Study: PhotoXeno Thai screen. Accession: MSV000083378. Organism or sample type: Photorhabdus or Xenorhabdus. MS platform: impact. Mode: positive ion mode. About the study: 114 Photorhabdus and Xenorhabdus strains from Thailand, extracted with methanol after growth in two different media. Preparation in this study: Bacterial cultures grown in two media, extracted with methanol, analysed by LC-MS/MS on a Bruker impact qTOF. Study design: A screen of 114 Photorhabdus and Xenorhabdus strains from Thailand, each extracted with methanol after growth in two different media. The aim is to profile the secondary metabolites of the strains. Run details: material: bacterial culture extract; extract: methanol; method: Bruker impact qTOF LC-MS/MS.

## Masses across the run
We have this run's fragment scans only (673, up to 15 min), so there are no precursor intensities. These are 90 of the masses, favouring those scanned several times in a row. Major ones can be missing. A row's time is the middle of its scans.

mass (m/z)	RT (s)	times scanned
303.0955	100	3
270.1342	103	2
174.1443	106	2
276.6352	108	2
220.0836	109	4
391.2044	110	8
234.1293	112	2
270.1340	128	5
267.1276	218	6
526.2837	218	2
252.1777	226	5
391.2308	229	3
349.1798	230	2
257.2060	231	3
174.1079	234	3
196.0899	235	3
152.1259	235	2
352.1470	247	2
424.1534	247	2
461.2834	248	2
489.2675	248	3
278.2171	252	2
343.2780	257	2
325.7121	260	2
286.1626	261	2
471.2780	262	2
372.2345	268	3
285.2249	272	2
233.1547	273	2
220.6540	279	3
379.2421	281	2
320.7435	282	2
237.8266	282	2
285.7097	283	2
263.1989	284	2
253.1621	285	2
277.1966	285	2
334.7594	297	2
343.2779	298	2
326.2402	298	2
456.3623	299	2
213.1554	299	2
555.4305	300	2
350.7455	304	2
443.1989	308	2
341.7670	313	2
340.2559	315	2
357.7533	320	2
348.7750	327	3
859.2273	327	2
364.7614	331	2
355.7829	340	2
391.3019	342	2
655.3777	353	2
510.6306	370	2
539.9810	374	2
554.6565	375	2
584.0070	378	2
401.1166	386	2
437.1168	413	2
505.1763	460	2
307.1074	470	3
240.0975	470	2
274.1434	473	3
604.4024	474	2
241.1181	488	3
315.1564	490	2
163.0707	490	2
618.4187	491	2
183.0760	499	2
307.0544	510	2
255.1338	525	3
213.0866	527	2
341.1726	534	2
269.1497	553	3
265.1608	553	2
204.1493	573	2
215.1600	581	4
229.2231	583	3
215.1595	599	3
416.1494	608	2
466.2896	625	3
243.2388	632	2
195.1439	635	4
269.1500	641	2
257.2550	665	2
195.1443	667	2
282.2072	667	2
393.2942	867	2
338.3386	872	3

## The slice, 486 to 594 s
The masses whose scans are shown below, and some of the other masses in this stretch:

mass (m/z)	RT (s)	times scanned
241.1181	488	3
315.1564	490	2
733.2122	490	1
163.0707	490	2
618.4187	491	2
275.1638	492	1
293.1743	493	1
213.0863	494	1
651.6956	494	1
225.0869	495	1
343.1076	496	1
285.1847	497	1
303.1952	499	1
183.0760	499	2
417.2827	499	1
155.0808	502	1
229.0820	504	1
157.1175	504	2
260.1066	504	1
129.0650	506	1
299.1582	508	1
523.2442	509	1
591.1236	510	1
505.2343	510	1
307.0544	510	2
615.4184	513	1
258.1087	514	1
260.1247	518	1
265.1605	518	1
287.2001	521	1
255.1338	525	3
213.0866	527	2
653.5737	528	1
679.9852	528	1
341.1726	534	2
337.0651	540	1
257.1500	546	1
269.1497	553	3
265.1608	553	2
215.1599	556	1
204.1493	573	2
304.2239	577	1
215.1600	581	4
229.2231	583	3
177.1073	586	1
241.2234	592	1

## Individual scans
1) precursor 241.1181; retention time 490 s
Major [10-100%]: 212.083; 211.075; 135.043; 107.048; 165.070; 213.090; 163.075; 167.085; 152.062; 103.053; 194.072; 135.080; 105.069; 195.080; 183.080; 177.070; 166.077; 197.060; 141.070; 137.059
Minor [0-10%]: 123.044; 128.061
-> Best ion formula, uncertain: C16H17O2+. Possibly formed in the source. Estimated probability 0.66.
Peak formulas, by exact mass:
103.053: C8H7+
105.069: C8H9+
107.048: C7H7O+
123.044: C7H7O2+
135.043: C8H7O2+
135.080: C9H11O+
137.059: C8H9O2+
141.070: C11H9+
163.075: C10H11O2+
165.070: C13H9+
167.085: C13H11+
177.070: C14H9+
183.080: C13H11O+
195.080: C14H11O+
197.060: C13H9O2+
211.075: C14H11O2+
213.090: C14H13O2+

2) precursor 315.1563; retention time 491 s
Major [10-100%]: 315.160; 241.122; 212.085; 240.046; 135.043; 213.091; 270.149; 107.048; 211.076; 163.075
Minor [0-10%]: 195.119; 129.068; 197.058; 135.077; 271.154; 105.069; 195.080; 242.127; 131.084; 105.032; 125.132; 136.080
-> Best ion formula, uncertain: C19H23O4+. Estimated probability 0.60.
Peak formulas, by exact mass:
105.032: C7H5O+
105.069: C8H9+
107.048: C7H7O+
125.132: C9H17+
129.068: C10H9+
131.084: C10H11+
135.043: C8H7O2+
163.075: C10H11O2+
195.080: C14H11O+
197.058: C13H9O2+
211.076: C14H11O2+
213.091: C14H13O2+
241.122: C16H17O2+
315.160: C19H23O4+ (precursor)

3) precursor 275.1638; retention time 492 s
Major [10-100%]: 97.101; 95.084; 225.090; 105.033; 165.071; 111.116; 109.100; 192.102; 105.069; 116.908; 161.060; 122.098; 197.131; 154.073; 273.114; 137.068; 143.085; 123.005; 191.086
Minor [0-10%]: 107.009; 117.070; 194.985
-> Best ion formula, uncertain: C17H23O3+. This scan alone may not settle the call. Estimated probability 0.82.
Peak formulas, by exact mass:
95.084: C7H11+
97.101: C7H13+
105.033: C7H5O+
105.069: C8H9+
109.100: C8H13+
111.116: C8H15+
117.070: C9H9+
143.085: C11H11+
161.060: C10H9O2+
191.086: C15H11+
197.131: C15H17+

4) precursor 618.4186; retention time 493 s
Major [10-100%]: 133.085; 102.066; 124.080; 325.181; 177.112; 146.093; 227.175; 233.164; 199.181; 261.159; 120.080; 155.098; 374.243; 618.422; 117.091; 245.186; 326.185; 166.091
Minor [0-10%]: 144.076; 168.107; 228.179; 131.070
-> C33H56N5O6+; most likely C33H55N5O6 as [M+H]+. No structure assigned. This scan alone may not settle the call. Estimated probability 0.91.
Peak formulas, by exact mass:
102.066: C3H8N3O+
117.091: C6H13O2+
120.080: C8H10N+
131.070: C6H11O3+
144.076: C5H10N3O2+
199.181: C11H23N2O+
233.164: C14H21N2O+
374.243: C21H32N3O3+
618.422: C33H56N5O6+ (precursor)

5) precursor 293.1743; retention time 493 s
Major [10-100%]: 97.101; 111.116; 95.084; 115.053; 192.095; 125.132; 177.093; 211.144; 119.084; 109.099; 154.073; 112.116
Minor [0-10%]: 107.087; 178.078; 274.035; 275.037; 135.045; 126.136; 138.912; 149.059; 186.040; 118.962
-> Small ions: 125.132 C9H17+, 111.116 C8H15+, 107.087 C8H11+, 97.101 C7H13+. Ranked ion formulas (unconfirmed): C14H29O4S+ 0.10.

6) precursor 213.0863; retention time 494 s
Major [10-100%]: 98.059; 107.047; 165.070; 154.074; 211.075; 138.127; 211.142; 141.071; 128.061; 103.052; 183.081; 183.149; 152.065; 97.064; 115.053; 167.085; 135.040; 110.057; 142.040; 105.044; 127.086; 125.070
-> Possibly a dimer of the ion at 107.047. Mass differences fit C6H6 to 135.040, C3H2O3 to 127.086.

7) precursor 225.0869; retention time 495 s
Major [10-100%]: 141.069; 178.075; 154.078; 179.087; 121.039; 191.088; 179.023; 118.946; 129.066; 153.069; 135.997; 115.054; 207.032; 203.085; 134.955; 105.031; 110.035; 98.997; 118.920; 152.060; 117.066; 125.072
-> Unassigned.

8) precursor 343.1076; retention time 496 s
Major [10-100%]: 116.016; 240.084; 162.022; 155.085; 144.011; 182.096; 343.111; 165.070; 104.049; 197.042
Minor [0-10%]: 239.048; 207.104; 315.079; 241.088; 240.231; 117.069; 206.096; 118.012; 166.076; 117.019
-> Best ion formula, uncertain: C18H19N2O3S+. Estimated probability 0.57.
Peak formulas, by exact mass:
104.049: C7H6N+
116.016: C4H6NOS+
117.069: C9H9+
144.011: C5H6NO2S+
155.085: C12H11+
162.022: C5H8NO3S+
182.096: C13H12N+
197.042: C13H9S+
239.048: C10H11N2O3S+
240.084: C15H14NS+
315.079: C16H15N2O3S+
343.111: C18H19N2O3S+ (precursor)

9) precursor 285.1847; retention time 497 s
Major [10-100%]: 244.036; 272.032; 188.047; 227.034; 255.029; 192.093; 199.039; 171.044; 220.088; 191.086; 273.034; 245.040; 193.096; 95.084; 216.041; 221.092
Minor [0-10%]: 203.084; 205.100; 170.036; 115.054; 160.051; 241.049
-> Likely metal adduct ion. Estimated probability 0.69.

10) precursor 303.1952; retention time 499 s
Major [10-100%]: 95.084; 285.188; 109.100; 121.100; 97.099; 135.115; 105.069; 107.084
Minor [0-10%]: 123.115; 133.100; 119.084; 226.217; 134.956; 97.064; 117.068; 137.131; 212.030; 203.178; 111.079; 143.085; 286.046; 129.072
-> Best ion formula, uncertain: C19H27O3+. This scan alone may not settle the call. Estimated probability 0.71.
Peak formulas, by exact mass:
95.084: C7H11+
97.064: C6H9O+
97.099: C7H13+
105.069: C8H9+
107.084: C8H11+
109.100: C8H13+
111.079: C7H11O+
117.068: C9H9+
119.084: C9H11+
121.100: C9H13+
123.115: C9H15+
135.115: C10H15+
137.131: C10H17+
143.085: C11H11+
203.178: C15H23+

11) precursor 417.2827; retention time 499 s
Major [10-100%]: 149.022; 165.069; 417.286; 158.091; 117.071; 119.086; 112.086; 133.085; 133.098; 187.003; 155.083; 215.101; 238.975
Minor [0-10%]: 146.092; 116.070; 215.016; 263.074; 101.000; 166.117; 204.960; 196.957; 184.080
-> Small ions: 116.070 C5H10NO2+.

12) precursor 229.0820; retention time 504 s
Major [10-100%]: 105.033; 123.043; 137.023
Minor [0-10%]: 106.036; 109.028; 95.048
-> Best ion formula, uncertain: C14H13O3+. This scan alone may not settle the call. Estimated probability 0.72.
Peak formulas, by exact mass:
95.048: C6H7O+
105.033: C7H5O+
109.028: C6H5O2+
123.043: C7H7O2+
137.023: C7H5O3+

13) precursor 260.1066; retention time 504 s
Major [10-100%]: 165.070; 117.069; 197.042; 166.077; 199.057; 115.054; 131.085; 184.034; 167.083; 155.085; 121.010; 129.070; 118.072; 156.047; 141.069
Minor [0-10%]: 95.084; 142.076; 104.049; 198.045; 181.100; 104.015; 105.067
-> Ranked ion formulas (unconfirmed): C15H18NOS+ 0.42.

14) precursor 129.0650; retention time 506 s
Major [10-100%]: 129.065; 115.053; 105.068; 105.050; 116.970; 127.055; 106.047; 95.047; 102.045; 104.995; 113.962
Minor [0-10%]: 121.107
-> Best ion formula, uncertain: C5H9N2O2+.

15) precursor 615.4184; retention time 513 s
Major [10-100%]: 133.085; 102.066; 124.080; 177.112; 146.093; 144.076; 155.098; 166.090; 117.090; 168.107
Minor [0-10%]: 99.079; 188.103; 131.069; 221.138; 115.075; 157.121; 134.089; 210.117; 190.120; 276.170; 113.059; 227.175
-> Tentatively GameXPeptide F, CC(C)CC1NC(=O)C(Cc2ccc(N)cc2)NC(=O)C(CC(C)C)NC(=O)C(CC(C)C)NC(=O)C(CC(C)C)NC1=O or a related isomer (C33H54N6O5, [M+H]+). Estimated probability 0.63. Class: Carboxylic acids and derivatives. This scan alone may not settle the call.
Peak formulas, by exact mass:
99.079: C6H11O+
102.066: C3H8N3O+
113.059: C6H9O2+
115.075: C6H11O2+
117.090: C6H13O2+
131.069: C6H11O3+
144.076: C5H10N3O2+
157.121: C9H17O2+
210.117: C5H16N5O4+
227.175: C12H23N2O2+

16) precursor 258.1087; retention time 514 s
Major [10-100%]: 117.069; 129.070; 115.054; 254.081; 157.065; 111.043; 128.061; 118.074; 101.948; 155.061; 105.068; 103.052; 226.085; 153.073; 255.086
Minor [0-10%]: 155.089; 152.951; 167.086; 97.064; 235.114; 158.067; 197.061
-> Ranked ion formulas (unconfirmed): C15H16NO3+ 0.46.

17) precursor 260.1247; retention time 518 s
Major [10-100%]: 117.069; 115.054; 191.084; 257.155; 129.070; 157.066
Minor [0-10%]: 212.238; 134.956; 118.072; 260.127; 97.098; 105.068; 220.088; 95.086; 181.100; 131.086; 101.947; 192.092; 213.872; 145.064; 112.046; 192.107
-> Best ion formula, uncertain: C15H18NO3+. This scan alone may not settle the call. Estimated probability 0.73.
Peak formulas, by exact mass:
95.086: C7H11+
105.068: C8H9+
115.054: C9H7+
117.069: C9H9+
129.070: C10H9+
131.086: C10H11+
145.064: C10H9O+
181.100: C14H13+
260.127: C15H18NO3+ (precursor)

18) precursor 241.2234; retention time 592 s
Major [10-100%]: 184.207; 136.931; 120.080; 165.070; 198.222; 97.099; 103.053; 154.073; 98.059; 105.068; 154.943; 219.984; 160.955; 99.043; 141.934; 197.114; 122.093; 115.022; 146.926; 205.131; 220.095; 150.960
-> Small ions: 97.099 C7H13+.

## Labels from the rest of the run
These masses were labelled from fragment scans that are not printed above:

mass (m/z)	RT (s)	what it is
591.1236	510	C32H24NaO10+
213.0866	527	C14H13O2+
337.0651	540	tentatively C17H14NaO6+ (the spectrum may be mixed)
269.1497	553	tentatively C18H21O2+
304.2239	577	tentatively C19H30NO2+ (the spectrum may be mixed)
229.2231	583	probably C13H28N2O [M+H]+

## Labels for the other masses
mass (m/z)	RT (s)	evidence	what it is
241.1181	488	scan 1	tentatively C16H17O2+
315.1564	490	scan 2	tentatively C19H23O4+
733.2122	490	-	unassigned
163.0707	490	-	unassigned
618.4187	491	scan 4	probably C33H55N5O6 [M+H]+
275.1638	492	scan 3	tentatively C17H23O3+
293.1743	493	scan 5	unassigned
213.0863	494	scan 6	unassigned
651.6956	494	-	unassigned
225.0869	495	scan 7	unassigned
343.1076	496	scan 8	tentatively C18H19N2O3S+
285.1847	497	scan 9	probably a metal adduct ion
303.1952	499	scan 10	tentatively C19H27O3+
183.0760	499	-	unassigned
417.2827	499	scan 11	unassigned
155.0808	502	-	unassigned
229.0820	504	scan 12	tentatively C14H13O3+
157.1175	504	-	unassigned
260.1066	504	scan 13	unassigned
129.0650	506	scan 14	tentatively C5H9N2O2+
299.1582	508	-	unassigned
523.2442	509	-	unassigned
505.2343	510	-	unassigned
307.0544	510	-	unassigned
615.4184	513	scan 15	tentatively GameXPeptide F or an isomer, C33H54N6O5 [M+H]+
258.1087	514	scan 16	unassigned
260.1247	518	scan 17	tentatively C15H18NO3+
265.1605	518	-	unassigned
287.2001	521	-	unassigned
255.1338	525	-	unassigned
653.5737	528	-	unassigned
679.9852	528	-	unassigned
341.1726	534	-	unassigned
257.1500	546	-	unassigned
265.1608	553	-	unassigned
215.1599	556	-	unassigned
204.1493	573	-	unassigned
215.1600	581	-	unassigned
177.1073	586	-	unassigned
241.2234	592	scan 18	unassigned